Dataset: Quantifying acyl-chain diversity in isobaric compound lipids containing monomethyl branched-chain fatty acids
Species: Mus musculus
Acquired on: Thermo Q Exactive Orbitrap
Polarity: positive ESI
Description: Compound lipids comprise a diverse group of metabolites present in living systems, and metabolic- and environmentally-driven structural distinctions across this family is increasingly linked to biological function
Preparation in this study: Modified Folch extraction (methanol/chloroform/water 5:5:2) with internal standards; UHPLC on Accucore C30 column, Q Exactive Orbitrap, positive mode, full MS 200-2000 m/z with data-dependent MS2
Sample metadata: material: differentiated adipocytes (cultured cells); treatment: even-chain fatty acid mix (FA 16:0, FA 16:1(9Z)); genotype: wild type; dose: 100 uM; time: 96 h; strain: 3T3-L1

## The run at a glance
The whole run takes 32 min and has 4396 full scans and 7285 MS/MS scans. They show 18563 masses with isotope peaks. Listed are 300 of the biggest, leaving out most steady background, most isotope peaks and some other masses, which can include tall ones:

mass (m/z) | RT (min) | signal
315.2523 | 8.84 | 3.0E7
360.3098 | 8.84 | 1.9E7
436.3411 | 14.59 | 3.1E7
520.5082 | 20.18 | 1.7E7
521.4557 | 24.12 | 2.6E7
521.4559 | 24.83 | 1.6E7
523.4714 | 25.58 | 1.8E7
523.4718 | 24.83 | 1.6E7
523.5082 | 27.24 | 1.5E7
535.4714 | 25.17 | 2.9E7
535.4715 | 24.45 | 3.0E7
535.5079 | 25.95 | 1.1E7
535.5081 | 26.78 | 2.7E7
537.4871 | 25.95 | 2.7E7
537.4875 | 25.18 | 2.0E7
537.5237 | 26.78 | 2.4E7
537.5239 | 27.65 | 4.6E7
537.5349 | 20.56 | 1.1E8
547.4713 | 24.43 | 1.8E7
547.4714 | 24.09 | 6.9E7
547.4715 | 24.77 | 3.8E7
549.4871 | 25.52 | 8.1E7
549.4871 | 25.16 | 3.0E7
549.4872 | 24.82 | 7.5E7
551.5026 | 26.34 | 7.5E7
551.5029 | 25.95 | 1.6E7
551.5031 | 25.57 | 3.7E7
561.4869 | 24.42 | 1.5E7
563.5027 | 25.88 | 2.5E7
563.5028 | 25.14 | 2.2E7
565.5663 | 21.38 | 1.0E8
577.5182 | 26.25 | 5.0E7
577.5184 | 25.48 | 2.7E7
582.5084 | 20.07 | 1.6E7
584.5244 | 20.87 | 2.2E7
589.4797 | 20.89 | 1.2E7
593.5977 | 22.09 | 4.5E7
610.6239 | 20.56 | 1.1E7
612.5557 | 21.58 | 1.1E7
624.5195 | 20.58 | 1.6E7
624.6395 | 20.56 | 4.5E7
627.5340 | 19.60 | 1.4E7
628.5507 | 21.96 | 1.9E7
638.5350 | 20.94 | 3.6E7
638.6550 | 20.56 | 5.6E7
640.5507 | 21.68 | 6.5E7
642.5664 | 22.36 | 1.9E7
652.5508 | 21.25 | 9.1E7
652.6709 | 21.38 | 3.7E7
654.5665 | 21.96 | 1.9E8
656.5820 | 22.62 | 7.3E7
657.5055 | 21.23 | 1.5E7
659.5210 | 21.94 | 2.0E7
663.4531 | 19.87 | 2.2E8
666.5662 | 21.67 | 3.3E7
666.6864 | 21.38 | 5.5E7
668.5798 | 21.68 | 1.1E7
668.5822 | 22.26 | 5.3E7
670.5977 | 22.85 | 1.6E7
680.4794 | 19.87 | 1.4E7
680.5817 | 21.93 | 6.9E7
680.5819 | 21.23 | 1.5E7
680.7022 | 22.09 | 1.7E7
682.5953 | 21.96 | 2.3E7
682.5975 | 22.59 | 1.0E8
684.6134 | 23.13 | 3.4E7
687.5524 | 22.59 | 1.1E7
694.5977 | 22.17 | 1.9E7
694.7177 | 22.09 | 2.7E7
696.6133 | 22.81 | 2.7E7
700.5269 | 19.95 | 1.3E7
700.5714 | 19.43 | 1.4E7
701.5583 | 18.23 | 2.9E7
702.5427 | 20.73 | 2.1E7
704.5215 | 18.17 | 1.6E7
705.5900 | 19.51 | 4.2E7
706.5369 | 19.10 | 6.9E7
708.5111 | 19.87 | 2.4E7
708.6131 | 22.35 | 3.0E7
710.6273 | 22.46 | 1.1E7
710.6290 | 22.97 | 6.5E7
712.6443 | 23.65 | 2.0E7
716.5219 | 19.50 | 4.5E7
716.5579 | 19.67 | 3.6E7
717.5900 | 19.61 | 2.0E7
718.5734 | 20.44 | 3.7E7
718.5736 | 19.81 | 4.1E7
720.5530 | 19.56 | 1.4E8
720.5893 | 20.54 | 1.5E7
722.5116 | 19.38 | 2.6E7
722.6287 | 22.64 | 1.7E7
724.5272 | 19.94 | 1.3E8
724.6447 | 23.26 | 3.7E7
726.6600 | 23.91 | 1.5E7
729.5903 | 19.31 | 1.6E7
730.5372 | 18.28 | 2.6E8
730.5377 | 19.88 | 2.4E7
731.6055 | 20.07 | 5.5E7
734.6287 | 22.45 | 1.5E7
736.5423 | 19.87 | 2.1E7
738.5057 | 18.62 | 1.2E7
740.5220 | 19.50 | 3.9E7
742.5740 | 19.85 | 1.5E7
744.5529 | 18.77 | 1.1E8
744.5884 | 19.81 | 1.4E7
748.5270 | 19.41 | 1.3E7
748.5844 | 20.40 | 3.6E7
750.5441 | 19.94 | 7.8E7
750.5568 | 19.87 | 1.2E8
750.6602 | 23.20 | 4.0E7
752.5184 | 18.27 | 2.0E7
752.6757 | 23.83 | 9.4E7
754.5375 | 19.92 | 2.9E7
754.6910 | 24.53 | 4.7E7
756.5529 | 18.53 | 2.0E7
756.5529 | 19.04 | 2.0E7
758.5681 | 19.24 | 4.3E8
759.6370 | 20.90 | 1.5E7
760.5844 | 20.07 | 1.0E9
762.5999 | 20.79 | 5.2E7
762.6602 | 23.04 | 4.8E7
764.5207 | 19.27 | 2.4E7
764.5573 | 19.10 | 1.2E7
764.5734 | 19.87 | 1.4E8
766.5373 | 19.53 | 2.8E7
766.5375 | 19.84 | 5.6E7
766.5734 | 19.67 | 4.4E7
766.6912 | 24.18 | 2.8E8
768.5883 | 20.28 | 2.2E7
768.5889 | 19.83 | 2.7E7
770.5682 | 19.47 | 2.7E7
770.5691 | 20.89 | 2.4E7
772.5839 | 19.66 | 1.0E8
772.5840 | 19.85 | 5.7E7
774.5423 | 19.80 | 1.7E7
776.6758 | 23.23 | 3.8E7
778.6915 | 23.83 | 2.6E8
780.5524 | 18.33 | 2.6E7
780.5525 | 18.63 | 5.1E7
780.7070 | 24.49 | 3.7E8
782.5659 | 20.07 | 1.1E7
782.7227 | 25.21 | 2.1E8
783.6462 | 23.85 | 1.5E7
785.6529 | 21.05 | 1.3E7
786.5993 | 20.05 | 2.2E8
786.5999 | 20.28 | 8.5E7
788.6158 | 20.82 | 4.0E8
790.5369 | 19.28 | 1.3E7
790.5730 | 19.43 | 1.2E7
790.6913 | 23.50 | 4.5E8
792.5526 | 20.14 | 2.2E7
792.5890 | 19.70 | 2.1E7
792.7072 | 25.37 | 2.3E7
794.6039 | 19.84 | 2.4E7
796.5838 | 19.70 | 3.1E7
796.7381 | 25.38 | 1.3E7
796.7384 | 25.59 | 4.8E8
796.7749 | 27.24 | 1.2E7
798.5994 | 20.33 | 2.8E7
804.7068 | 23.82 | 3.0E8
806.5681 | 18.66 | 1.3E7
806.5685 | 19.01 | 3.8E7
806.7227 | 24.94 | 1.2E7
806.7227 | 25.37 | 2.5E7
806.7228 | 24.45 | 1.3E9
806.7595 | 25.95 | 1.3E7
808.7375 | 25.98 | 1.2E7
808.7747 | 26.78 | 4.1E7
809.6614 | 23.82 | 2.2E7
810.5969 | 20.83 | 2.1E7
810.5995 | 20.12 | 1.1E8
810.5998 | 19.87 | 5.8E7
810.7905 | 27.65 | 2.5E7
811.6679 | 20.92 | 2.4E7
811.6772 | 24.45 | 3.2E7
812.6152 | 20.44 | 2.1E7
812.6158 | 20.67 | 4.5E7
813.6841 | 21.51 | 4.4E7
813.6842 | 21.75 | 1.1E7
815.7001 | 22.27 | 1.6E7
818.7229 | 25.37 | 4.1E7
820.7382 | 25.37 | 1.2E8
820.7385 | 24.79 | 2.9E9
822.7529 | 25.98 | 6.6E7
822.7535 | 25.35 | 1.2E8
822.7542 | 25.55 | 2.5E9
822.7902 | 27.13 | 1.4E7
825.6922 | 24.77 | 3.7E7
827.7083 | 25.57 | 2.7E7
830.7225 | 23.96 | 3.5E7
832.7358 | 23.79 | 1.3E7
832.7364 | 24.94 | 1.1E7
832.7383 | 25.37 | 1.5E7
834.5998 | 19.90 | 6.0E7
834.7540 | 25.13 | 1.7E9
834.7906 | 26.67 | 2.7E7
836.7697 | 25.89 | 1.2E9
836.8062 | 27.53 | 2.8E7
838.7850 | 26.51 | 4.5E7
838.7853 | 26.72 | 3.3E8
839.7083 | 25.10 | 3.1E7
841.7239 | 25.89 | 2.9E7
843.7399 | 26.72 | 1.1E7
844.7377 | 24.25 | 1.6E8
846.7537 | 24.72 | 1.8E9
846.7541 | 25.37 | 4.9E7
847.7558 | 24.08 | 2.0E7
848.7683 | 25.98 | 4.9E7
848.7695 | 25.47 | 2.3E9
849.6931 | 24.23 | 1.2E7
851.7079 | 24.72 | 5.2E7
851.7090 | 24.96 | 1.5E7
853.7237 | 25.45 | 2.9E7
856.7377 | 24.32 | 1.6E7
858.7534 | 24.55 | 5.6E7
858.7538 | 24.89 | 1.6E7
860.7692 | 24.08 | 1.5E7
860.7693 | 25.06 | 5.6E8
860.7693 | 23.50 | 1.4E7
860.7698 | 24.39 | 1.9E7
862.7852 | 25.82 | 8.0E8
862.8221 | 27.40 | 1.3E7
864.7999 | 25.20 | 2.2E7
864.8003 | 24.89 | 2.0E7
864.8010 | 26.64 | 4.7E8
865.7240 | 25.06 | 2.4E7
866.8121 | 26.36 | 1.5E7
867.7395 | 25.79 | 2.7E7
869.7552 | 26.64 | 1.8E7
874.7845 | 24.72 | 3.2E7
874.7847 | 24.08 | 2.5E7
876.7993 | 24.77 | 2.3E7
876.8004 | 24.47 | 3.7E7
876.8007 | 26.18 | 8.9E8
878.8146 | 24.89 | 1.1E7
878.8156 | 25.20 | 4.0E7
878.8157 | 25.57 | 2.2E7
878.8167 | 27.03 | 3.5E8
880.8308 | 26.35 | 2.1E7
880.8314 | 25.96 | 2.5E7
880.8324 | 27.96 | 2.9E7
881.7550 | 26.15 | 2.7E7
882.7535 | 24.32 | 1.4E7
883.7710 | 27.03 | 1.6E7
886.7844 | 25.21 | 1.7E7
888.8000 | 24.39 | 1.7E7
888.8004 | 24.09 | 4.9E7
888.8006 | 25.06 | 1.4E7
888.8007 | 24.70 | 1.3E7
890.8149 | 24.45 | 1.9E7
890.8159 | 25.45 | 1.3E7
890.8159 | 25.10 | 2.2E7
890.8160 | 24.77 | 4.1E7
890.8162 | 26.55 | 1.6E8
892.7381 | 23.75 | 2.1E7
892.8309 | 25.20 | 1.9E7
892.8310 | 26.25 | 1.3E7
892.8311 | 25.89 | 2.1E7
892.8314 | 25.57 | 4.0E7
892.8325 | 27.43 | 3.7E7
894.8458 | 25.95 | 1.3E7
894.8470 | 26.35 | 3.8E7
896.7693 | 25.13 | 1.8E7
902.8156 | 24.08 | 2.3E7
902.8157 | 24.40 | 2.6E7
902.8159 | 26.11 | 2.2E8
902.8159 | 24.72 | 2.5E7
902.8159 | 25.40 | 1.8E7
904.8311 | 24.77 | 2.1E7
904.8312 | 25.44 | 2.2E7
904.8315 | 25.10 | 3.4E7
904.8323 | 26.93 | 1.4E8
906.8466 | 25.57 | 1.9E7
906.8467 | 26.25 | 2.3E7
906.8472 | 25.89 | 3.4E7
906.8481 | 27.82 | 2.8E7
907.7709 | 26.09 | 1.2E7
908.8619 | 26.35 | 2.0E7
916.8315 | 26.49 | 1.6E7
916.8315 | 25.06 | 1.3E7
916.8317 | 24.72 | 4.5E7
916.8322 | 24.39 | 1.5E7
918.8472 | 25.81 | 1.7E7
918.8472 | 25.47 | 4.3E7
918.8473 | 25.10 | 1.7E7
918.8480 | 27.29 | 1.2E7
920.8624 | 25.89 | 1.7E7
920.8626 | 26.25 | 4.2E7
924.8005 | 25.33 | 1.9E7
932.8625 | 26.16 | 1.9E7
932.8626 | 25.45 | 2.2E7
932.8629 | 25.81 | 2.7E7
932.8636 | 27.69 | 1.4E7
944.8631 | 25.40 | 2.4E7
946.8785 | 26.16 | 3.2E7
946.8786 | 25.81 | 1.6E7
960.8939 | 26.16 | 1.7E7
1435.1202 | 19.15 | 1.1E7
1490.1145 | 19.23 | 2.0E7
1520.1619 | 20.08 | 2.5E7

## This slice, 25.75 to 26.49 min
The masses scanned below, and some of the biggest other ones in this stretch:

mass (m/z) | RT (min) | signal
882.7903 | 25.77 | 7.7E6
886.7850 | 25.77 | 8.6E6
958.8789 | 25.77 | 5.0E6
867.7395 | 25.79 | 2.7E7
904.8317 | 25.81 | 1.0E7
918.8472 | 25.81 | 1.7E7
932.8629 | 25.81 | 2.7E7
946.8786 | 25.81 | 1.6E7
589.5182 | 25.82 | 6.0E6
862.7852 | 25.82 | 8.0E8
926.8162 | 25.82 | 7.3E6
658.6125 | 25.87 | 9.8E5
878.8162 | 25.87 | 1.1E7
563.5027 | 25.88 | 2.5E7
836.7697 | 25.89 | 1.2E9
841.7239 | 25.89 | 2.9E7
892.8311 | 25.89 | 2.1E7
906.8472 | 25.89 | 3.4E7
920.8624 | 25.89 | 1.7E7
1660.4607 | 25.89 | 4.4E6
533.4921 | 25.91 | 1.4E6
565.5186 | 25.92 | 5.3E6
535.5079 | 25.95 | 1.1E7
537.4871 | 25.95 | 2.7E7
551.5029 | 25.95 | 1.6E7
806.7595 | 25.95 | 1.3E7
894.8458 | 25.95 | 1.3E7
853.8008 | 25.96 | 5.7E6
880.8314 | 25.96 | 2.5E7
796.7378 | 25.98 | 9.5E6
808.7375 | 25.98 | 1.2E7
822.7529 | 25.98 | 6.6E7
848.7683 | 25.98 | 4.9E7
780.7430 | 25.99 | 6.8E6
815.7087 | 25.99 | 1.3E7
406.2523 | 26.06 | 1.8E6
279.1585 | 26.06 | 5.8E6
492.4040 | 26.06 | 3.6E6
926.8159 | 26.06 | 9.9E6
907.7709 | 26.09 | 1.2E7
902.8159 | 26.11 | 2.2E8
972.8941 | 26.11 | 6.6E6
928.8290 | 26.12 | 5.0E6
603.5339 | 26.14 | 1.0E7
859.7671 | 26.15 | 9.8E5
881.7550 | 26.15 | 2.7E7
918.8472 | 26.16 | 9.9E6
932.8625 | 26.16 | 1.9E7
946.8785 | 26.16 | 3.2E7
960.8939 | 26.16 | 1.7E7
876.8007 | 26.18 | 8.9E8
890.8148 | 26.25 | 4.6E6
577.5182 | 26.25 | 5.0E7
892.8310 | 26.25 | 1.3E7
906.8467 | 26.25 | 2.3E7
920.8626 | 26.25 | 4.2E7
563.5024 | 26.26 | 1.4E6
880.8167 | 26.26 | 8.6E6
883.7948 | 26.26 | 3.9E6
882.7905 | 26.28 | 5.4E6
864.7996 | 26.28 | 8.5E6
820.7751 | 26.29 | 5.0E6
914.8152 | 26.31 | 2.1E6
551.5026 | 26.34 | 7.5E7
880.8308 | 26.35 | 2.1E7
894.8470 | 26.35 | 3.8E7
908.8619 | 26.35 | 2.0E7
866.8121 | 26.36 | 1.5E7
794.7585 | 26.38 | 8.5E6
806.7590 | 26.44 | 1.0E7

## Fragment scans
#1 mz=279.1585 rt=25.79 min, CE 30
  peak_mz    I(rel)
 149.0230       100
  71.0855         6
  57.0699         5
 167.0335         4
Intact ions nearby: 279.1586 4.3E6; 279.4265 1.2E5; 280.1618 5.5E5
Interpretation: [M+H]+ of C16H22O4; best candidate, uncertain: MEHP, CCCCC(CC)COC(=O)c1ccccc1C(=O)O.
Assigned peaks: 57.0699 C4H9+; 71.0855 C5H11+; 149.0230 C8H5O3+
Candidates for C16H22O4 [M+H]+, with the chance of each: MEHP, CCCCC(CC)COC(=O)c1ccccc1C(=O)O 66%; Octyl hydrogen phthalate, CCCCCCCCOC(=O)c1ccccc1C(=O)O 4%; not listed 30%

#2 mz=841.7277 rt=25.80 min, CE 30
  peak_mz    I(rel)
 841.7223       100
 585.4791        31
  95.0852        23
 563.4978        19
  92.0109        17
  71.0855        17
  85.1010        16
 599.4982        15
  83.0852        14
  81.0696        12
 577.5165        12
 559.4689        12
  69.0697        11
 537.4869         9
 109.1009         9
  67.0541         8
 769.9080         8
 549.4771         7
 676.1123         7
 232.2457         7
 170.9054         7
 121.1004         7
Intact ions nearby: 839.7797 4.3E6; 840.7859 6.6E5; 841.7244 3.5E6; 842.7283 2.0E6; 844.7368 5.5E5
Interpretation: Ion formula C52H98NaO6+; adduct and structure open.
Assigned peaks: 67.0541 C5H7+; 69.0697 C5H9+; 71.0855 C5H11+; 81.0696 C6H9+; 83.0852 C6H11+; 85.1010 C6H13+; 95.0852 C7H11+; 109.1009 C8H13+; 121.1004 C9H13+; 537.4869 C34H65O4+; 563.4978 C34H68NaO4+; 599.4982 C37H68NaO4+; 841.7223 precursor

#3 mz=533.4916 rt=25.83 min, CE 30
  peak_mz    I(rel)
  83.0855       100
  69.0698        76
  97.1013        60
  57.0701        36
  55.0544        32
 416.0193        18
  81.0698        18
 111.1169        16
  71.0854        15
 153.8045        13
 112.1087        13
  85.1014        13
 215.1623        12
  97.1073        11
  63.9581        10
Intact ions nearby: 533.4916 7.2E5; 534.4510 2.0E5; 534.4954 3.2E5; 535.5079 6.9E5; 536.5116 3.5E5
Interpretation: Tentative composition C35H65O3+. This ion alone may not settle the call.
Assigned peaks: 55.0544 C4H7+; 57.0701 C4H9+; 69.0698 C5H9+; 71.0854 C5H11+; 81.0698 C6H9+; 83.0855 C6H11+; 85.1014 C6H13+; 97.1013 C7H13+; 111.1169 C8H15+

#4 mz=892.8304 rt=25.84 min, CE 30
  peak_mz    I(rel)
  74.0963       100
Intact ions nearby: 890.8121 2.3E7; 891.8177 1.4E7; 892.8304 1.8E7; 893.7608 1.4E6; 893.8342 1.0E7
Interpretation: Tentative composition C56H110NO6+.

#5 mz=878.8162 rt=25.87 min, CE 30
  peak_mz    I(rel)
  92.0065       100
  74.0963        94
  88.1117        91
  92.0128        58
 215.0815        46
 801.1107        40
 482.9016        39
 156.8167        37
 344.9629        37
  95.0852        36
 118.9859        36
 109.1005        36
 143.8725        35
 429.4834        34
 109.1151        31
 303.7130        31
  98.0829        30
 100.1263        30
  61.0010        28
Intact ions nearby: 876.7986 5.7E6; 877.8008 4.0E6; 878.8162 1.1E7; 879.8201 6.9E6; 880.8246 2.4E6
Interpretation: Tentative composition C55H108NO6+. Some main peaks are unassigned, so the spectrum may be mixed.

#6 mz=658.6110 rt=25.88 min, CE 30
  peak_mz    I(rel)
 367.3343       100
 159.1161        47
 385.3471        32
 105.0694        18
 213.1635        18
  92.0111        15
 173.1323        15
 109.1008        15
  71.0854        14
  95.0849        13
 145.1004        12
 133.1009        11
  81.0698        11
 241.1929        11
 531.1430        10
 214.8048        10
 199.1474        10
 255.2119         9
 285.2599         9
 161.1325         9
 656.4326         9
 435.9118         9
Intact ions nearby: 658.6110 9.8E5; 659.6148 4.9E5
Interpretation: Ion formula C43H80NO3+; adduct and structure open.
Assigned peaks: 71.0854 C5H11+; 81.0698 C6H9+; 95.0849 C7H11+; 105.0694 C8H9+; 109.1008 C8H13+; 133.1009 C10H13+; 145.1004 C11H13+; 159.1161 C12H15+; 161.1325 C12H17+; 173.1323 C13H17+; 199.1474 C15H19+; 213.1635 C16H21+

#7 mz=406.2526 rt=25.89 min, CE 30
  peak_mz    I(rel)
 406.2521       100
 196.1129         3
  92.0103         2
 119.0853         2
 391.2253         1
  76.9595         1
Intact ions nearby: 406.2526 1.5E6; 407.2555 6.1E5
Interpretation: Ion formula C30H32N+; adduct and structure open. This scan alone may not settle the call.

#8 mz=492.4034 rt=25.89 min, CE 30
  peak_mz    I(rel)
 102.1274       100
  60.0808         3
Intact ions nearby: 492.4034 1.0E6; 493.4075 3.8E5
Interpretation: Tentative composition C30H54NO4+.

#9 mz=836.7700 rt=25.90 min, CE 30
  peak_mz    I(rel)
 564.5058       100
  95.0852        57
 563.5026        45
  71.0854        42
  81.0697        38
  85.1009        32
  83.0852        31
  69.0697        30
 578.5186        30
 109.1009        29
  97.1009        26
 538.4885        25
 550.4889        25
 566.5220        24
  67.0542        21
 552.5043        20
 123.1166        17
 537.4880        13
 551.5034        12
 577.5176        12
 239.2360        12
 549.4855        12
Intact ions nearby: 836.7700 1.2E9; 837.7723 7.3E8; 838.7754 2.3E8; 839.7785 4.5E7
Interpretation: Appears at about the same time as scan 2, and the two masses fit one molecule, C52H98O6, as [M+Na]+ there and [M+NH4]+ here. [M+NH4]+ of TG 49:1, C52H98O6 (rule-based lipid annotation).
Assigned peaks: 67.0542 C5H7+; 69.0697 C5H9+; 71.0854 C5H11+; 81.0697 C6H9+; 83.0852 C6H11+; 85.1009 C6H13+; 95.0852 C7H11+; 97.1009 C7H13+; 109.1009 C8H13+; 123.1166 C9H15+; 239.2360 C16H31O+; 537.4880 C34H65O4+; 549.4855 C35H65O4+; 551.5034 C35H67O4+; 563.5026 C36H67O4+; 577.5176 C37H69O4+

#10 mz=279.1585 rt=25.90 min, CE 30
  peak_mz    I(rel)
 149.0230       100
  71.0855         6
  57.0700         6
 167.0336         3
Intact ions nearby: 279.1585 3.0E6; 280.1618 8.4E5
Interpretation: [M+H]+ of C16H22O4; best candidate, uncertain: MEHP, CCCCC(CC)COC(=O)c1ccccc1C(=O)O.
Assigned peaks: 57.0700 C4H9+; 71.0855 C5H11+; 149.0230 C8H5O3+
Candidates for C16H22O4 [M+H]+, with the chance of each: MEHP, CCCCC(CC)COC(=O)c1ccccc1C(=O)O 66%; Octyl hydrogen phthalate, CCCCCCCCOC(=O)c1ccccc1C(=O)O 4%; not listed 30%

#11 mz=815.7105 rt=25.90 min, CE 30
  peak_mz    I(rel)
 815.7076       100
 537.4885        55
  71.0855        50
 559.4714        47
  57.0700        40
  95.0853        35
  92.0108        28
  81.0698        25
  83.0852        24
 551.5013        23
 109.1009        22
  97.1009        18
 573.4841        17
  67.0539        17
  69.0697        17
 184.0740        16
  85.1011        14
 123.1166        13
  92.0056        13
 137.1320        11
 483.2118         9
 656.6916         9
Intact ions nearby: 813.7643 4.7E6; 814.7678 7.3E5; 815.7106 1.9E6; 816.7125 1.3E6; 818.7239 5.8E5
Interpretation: Tentative composition C52H95O6+. This ion alone may not settle the call.
Assigned peaks: 57.0700 C4H9+; 67.0539 C5H7+; 69.0697 C5H9+; 71.0855 C5H11+; 81.0698 C6H9+; 83.0852 C6H11+; 85.1011 C6H13+; 95.0853 C7H11+; 97.1009 C7H13+; 109.1009 C8H13+; 123.1166 C9H15+; 137.1320 C10H17+; 551.5013 C35H67O4+; 559.4714 C36H63O4+; 815.7076 precursor

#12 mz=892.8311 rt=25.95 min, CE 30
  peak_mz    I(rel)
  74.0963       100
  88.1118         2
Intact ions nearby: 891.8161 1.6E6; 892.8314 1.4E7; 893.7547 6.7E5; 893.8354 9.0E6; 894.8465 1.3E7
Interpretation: Tentative composition C56H110NO6+.

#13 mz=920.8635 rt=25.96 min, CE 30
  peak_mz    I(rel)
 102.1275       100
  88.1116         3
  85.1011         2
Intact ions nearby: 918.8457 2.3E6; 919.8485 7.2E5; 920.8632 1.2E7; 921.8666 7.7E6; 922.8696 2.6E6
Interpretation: Tentative composition C58H114NO6+.

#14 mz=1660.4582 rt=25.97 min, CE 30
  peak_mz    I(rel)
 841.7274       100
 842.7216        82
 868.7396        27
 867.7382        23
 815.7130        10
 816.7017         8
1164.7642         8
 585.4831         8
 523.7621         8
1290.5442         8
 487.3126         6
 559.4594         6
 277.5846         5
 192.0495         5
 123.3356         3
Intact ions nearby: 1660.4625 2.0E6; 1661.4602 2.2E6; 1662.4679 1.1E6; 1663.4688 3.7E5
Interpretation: Comes out with scan 9, and together they fit one molecule, C52H98O6, as [M+NH4]+ there and [2M+Na]+ here. So this ion is probably C104H196NaO12+.

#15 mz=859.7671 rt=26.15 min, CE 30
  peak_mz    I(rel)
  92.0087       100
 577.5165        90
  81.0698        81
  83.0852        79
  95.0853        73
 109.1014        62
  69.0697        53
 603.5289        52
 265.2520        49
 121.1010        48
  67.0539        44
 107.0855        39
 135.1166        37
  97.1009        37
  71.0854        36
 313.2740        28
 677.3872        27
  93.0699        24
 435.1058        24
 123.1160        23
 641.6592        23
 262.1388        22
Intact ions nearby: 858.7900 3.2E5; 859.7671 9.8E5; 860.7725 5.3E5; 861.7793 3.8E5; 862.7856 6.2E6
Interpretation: By mass alone: 135.1166 C10H15+, 123.1160 C9H15+, 121.1010 C9H13+, 109.1014 C8H13+, 107.0855 C8H11+, 97.1009 C7H13+, 95.0853 C7H11+, 93.0699 C7H9+, 83.0852 C6H11+, 81.0698 C6H9+, 71.0854 C5H11+, 69.0697 C5H9+, 67.0539 C5H7+.

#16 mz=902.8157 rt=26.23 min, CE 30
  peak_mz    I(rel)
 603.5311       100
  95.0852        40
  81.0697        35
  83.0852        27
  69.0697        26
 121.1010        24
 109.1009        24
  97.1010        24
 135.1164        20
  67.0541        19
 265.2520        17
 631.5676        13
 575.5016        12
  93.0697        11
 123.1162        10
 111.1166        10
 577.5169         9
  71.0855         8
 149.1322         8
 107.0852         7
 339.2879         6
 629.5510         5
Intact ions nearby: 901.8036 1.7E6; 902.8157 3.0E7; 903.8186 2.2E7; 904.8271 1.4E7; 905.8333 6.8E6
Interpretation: triacylglycerol; TG 54:3; C57H104O6; [M+NH4]+.
Assigned peaks: 67.0541 C5H7+; 69.0697 C5H9+; 71.0855 C5H11+; 81.0697 C6H9+; 83.0852 C6H11+; 93.0697 C7H9+; 95.0852 C7H11+; 97.1010 C7H13+; 107.0852 C8H11+; 109.1009 C8H13+; 111.1166 C8H15+; 121.1010 C9H13+; 123.1162 C9H15+; 135.1164 C10H15+; 149.1322 C11H17+; 265.2520 C18H33O+; 339.2879 C21H39O3+; 575.5016 C37H67O4+; 577.5169 C37H69O4+; 603.5311 C39H71O4+

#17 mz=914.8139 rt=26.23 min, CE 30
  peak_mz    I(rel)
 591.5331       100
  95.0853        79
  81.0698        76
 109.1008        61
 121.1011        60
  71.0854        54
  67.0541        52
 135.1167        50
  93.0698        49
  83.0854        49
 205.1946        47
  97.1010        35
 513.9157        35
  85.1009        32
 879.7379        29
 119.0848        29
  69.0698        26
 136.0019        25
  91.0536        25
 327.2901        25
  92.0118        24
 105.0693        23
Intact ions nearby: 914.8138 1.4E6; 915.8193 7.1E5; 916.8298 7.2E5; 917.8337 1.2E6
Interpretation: Ion formula C58H108NO6+; adduct and structure open.
Assigned peaks: 67.0541 C5H7+; 69.0698 C5H9+; 71.0854 C5H11+; 81.0698 C6H9+; 83.0854 C6H11+; 85.1009 C6H13+; 91.0536 C7H7+; 93.0698 C7H9+; 95.0853 C7H11+; 97.1010 C7H13+; 105.0693 C8H9+; 109.1008 C8H13+; 119.0848 C9H11+; 121.1011 C9H13+; 135.1167 C10H15+; 205.1946 C15H25+; 327.2901 C23H37N+•; 591.5331 C38H71O4+

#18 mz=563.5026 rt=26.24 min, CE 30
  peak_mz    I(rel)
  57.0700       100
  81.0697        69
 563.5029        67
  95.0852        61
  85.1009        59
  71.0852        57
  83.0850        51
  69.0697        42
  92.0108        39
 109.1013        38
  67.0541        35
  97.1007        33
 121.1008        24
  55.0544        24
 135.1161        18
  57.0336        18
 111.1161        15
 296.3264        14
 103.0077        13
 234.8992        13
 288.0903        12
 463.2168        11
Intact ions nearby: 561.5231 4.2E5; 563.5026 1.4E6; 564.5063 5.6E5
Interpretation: Ion formula C36H67O4+; adduct and structure open.
Assigned peaks: 55.0544 C4H7+; 57.0336 C3H5O+; 57.0700 C4H9+; 67.0541 C5H7+; 69.0697 C5H9+; 71.0852 C5H11+; 81.0697 C6H9+; 83.0850 C6H11+; 85.1009 C6H13+; 95.0852 C7H11+; 97.1007 C7H13+; 109.1013 C8H13+; 111.1161 C8H15+; 121.1008 C9H13+; 135.1161 C10H15+; 563.5029 precursor

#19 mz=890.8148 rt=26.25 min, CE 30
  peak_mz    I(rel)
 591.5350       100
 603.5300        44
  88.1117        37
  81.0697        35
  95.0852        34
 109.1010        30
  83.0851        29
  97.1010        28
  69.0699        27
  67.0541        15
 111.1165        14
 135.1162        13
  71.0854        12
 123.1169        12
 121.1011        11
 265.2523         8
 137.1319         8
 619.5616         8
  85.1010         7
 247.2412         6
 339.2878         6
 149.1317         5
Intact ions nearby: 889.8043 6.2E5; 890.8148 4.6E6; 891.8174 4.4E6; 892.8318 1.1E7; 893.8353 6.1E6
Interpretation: Ion formula C56H108NO6+; adduct and structure open.
Assigned peaks: 67.0541 C5H7+; 69.0699 C5H9+; 71.0854 C5H11+; 81.0697 C6H9+; 83.0851 C6H11+; 85.1010 C6H13+; 95.0852 C7H11+; 97.1010 C7H13+; 109.1010 C8H13+; 111.1165 C8H15+; 121.1011 C9H13+; 123.1169 C9H15+; 135.1162 C10H15+; 137.1319 C10H17+; 149.1317 C11H17+; 247.2412 C18H31+; 265.2523 C18H33O+; 339.2878 C21H39O3+; 591.5350 C38H71O4+

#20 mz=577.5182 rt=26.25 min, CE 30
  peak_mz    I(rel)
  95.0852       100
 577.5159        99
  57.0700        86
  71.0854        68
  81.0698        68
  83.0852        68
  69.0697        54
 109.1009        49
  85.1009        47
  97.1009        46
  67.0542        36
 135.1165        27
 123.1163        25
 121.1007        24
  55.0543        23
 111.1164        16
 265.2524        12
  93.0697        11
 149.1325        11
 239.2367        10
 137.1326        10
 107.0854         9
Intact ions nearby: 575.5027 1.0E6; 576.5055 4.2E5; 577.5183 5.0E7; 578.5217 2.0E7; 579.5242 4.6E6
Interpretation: Ion formula C37H69O4+; adduct and structure open.
Assigned peaks: 55.0543 C4H7+; 57.0700 C4H9+; 67.0542 C5H7+; 69.0697 C5H9+; 71.0854 C5H11+; 81.0698 C6H9+; 83.0852 C6H11+; 85.1009 C6H13+; 93.0697 C7H9+; 95.0852 C7H11+; 97.1009 C7H13+; 107.0854 C8H11+; 109.1009 C8H13+; 111.1164 C8H15+; 121.1007 C9H13+; 123.1163 C9H15+; 135.1165 C10H15+; 137.1326 C10H17+; 149.1325 C11H17+; 239.2367 C16H31O+; 265.2524 C18H33O+; 577.5159 precursor

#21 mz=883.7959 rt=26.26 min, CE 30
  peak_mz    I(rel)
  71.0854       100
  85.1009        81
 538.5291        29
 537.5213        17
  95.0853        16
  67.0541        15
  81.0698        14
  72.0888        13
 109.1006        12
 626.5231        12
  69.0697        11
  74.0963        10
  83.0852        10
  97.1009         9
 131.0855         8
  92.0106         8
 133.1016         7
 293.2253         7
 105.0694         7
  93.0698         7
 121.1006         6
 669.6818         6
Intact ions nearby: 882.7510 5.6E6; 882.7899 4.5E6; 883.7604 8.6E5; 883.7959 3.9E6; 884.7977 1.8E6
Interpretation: Tentative composition C57H104NO5+.

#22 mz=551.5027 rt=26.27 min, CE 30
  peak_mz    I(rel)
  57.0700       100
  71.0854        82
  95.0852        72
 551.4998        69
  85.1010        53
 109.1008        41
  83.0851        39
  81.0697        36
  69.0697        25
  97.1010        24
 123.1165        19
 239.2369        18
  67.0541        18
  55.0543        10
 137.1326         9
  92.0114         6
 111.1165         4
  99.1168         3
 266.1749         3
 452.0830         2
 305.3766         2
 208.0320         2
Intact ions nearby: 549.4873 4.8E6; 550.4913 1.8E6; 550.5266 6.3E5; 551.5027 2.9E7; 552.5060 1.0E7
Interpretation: Ion formula C35H67O4+; adduct and structure open. Likely class: Glycerolipids.
Assigned peaks: 55.0543 C4H7+; 57.0700 C4H9+; 67.0541 C5H7+; 69.0697 C5H9+; 71.0854 C5H11+; 81.0697 C6H9+; 83.0851 C6H11+; 85.1010 C6H13+; 95.0852 C7H11+; 97.1010 C7H13+; 109.1008 C8H13+; 123.1165 C9H15+; 137.1326 C10H17+; 239.2369 C16H31O+; 551.4998 precursor

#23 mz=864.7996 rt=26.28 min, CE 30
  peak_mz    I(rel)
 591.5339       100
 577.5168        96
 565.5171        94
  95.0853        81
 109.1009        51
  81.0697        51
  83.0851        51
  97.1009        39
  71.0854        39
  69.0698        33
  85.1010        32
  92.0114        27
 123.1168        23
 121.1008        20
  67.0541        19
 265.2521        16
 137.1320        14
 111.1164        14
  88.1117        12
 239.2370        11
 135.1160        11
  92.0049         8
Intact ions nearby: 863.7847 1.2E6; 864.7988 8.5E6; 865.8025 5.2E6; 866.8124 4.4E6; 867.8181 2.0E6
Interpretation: Ion formula C54H106NO6+; adduct and structure open.
Assigned peaks: 67.0541 C5H7+; 69.0698 C5H9+; 71.0854 C5H11+; 81.0697 C6H9+; 83.0851 C6H11+; 85.1010 C6H13+; 95.0853 C7H11+; 97.1009 C7H13+; 109.1009 C8H13+; 111.1164 C8H15+; 121.1008 C9H13+; 123.1168 C9H15+; 135.1160 C10H15+; 137.1320 C10H17+; 239.2370 C16H31O+; 265.2521 C18H33O+; 565.5171 C36H69O4+; 577.5168 C37H69O4+; 591.5339 C38H71O4+

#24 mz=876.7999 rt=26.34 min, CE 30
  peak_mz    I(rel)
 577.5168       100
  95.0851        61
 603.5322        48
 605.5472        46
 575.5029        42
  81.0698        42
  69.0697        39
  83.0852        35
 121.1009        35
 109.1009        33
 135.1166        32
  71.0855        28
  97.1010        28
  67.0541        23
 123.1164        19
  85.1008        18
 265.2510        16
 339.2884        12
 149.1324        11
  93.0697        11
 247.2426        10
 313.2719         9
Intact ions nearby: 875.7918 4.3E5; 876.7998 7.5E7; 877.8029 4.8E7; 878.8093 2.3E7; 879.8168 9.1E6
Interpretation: triacylglycerol; TG 52:2; C55H102O6; [M+NH4]+. Sum composition; the individual chains are not resolved.
Assigned peaks: 67.0541 C5H7+; 69.0697 C5H9+; 71.0855 C5H11+; 81.0698 C6H9+; 83.0852 C6H11+; 85.1008 C6H13+; 93.0697 C7H9+; 95.0851 C7H11+; 97.1010 C7H13+; 109.1009 C8H13+; 121.1009 C9H13+; 123.1164 C9H15+; 135.1166 C10H15+; 149.1324 C11H17+; 265.2510 C18H33O+; 313.2719 C19H37O3+; 339.2884 C21H39O3+; 575.5029 C37H67O4+; 577.5168 C37H69O4+; 603.5322 C39H71O4+; 605.5472 C39H73O4+

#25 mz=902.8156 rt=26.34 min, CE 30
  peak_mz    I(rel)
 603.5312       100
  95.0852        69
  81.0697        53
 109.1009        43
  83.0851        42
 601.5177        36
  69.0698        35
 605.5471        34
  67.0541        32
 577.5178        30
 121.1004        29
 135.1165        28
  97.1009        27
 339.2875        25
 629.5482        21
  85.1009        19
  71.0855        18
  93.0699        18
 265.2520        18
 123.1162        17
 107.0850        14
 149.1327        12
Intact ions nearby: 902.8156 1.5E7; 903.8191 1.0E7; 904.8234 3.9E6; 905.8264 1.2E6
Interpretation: Ion C57H108NO6+, likely [M+NH4]+ of C57H104O6; structure open.
Assigned peaks: 67.0541 C5H7+; 69.0698 C5H9+; 71.0855 C5H11+; 81.0697 C6H9+; 83.0851 C6H11+; 85.1009 C6H13+; 93.0699 C7H9+; 95.0852 C7H11+; 97.1009 C7H13+; 107.0850 C8H11+; 109.1009 C8H13+; 121.1004 C9H13+; 123.1162 C9H15+; 135.1165 C10H15+; 149.1327 C11H17+; 265.2520 C18H33O+; 339.2875 C21H39O3+; 577.5178 C37H69O4+; 601.5177 C39H69O4+; 603.5312 C39H71O4+; 605.5471 C39H73O4+; 629.5482 C41H73O4+

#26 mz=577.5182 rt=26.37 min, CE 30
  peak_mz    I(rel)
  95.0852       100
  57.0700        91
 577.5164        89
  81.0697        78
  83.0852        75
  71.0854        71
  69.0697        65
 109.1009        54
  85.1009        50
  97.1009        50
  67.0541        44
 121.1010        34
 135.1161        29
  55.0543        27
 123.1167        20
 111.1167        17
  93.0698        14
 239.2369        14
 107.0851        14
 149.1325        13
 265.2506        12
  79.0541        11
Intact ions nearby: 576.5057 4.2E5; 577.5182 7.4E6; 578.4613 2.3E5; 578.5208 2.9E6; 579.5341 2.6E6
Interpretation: Ion formula C37H69O4+; adduct and structure open. Likely class: Glycerolipids.
Assigned peaks: 55.0543 C4H7+; 57.0700 C4H9+; 67.0541 C5H7+; 69.0697 C5H9+; 71.0854 C5H11+; 79.0541 C6H7+; 81.0697 C6H9+; 83.0852 C6H11+; 85.1009 C6H13+; 93.0698 C7H9+; 95.0852 C7H11+; 97.1009 C7H13+; 107.0851 C8H11+; 109.1009 C8H13+; 111.1167 C8H15+; 121.1010 C9H13+; 123.1167 C9H15+; 135.1161 C10H15+; 149.1325 C11H17+; 239.2369 C16H31O+; 577.5164 precursor

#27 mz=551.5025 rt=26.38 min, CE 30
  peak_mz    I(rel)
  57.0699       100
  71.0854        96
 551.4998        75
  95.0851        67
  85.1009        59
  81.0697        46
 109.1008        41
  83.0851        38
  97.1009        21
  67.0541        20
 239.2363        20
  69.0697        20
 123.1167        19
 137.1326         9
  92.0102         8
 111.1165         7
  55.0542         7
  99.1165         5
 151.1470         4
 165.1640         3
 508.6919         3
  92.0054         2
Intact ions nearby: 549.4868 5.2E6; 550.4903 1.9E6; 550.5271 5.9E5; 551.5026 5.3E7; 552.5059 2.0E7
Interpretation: Ion formula C35H67O4+; adduct and structure open.
Assigned peaks: 55.0542 C4H7+; 57.0699 C4H9+; 67.0541 C5H7+; 69.0697 C5H9+; 71.0854 C5H11+; 81.0697 C6H9+; 83.0851 C6H11+; 85.1009 C6H13+; 95.0851 C7H11+; 97.1009 C7H13+; 99.1165 C7H15+; 109.1008 C8H13+; 111.1165 C8H15+; 123.1167 C9H15+; 137.1326 C10H17+; 151.1470 C11H19+; 239.2363 C16H31O+; 551.4998 precursor

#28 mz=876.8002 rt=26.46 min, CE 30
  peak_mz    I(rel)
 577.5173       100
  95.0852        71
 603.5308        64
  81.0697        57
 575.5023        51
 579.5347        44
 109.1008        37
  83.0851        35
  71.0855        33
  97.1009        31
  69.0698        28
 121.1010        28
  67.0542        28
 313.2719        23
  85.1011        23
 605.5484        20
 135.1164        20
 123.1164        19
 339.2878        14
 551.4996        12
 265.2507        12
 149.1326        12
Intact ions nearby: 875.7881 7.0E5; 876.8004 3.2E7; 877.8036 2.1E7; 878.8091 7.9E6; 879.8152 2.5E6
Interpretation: Lipid: TG 52:2 (C55H102O6, [M+NH4]+). Only the total of carbons and double bonds is known.
Assigned peaks: 67.0542 C5H7+; 69.0698 C5H9+; 71.0855 C5H11+; 81.0697 C6H9+; 83.0851 C6H11+; 85.1011 C6H13+; 95.0852 C7H11+; 97.1009 C7H13+; 109.1008 C8H13+; 121.1010 C9H13+; 123.1164 C9H15+; 135.1164 C10H15+; 149.1326 C11H17+; 313.2719 C19H37O3+; 339.2878 C21H39O3+; 575.5023 C37H67O4+; 577.5173 C37H69O4+; 579.5347 C37H71O4+; 605.5484 C39H73O4+

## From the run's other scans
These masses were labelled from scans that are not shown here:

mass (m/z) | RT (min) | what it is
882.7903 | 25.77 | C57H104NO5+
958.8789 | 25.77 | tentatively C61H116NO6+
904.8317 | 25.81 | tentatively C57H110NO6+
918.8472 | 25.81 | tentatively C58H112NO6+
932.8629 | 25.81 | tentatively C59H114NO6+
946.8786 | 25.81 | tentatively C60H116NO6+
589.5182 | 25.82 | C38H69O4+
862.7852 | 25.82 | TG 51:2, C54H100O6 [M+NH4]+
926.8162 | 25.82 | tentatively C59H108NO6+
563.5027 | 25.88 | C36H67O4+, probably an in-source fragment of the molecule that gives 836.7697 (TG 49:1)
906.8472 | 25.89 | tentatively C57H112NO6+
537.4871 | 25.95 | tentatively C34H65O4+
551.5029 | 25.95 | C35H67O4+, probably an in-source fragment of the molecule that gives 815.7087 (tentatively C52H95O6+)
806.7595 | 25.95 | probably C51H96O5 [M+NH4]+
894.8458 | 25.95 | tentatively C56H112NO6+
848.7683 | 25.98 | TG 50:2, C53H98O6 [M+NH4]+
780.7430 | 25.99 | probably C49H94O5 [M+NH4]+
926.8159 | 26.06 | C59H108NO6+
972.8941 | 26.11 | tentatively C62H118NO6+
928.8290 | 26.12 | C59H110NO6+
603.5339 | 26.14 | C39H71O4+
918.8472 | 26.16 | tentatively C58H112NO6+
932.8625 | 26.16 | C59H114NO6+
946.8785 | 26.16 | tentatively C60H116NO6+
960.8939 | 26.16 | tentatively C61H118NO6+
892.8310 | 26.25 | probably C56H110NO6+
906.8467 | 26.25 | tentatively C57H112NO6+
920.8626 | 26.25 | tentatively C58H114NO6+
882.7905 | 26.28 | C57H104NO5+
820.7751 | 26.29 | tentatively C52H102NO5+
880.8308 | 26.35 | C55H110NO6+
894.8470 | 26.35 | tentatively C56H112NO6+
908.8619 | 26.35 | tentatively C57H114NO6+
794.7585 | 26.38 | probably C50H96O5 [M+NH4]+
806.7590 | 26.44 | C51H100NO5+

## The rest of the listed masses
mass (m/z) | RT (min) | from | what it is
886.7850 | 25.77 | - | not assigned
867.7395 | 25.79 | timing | probably [M+Na]+ of the molecule that gives 862.7852 (TG 51:2)
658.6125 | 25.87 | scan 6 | C43H80NO3+
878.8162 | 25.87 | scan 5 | tentatively C55H108NO6+ (the spectrum may be mixed)
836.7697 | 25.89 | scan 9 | TG 49:1, C52H98O6 [M+NH4]+
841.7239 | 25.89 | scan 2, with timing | probably [M+Na]+ of the molecule that gives 836.7697 (TG 49:1)
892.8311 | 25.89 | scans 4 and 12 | tentatively C56H110NO6+
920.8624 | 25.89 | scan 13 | tentatively C58H114NO6+
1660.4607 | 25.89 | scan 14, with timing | probably [2M+Na]+ of the molecule that gives 836.7697 (TG 49:1)
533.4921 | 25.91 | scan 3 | tentatively C35H65O3+
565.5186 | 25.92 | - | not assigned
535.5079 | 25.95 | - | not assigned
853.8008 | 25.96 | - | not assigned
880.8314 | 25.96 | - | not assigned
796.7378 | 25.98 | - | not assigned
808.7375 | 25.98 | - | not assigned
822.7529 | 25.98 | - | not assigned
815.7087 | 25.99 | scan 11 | tentatively C52H95O6+
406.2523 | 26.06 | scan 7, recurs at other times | probably C30H32N+ (perhaps background, or a peak's tail)
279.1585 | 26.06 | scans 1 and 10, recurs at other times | tentatively MEHP, C16H22O4 [M+H]+, usually a lab contaminant (perhaps background, or a peak's tail)
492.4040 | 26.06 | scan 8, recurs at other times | tentatively C30H54NO4+ (perhaps background, or a peak's tail)
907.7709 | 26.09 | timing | probably [M+Na]+ of the molecule that gives 902.8159 (TG 54:3)
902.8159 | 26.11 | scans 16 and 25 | TG 54:3, C57H104O6 [M+NH4]+
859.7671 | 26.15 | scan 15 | not assigned
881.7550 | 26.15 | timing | probably [M+Na]+ of the molecule that gives 876.8007 (TG 52:2)
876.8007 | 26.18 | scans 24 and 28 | TG 52:2, C55H102O6 [M+NH4]+
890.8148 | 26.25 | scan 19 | C56H108NO6+
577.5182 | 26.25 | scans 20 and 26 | C37H69O4+
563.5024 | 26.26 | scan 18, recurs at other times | C36H67O4+ (perhaps background, or a peak's tail)
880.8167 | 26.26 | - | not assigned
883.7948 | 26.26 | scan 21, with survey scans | probably an isotope peak of 882.7905
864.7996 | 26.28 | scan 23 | C54H106NO6+
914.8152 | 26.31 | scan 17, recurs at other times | C58H108NO6+ (perhaps background, or a peak's tail)
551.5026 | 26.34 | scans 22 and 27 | C35H67O4+
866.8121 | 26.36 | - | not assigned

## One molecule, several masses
- At 25.82 min, 2 masses probably come from one molecule, TG 51:2 (C54H100O6): 862.7852 [M+NH4]+ and 867.7395 [M+Na]+.
- At 25.89 min, 4 masses probably come from one molecule, TG 49:1 (C52H98O6): 836.7697 [M+NH4]+, 841.7239 [M+Na]+, 1660.4607 [2M+Na]+ and 563.5027 fragment.
- At 26.11 min, 2 masses probably come from one molecule, TG 54:3 (C57H104O6): 902.8159 [M+NH4]+ and 907.7709 [M+Na]+.
- At 26.18 min, 2 masses probably come from one molecule, TG 52:2 (C55H102O6): 876.8007 [M+NH4]+ and 881.7550 [M+Na]+.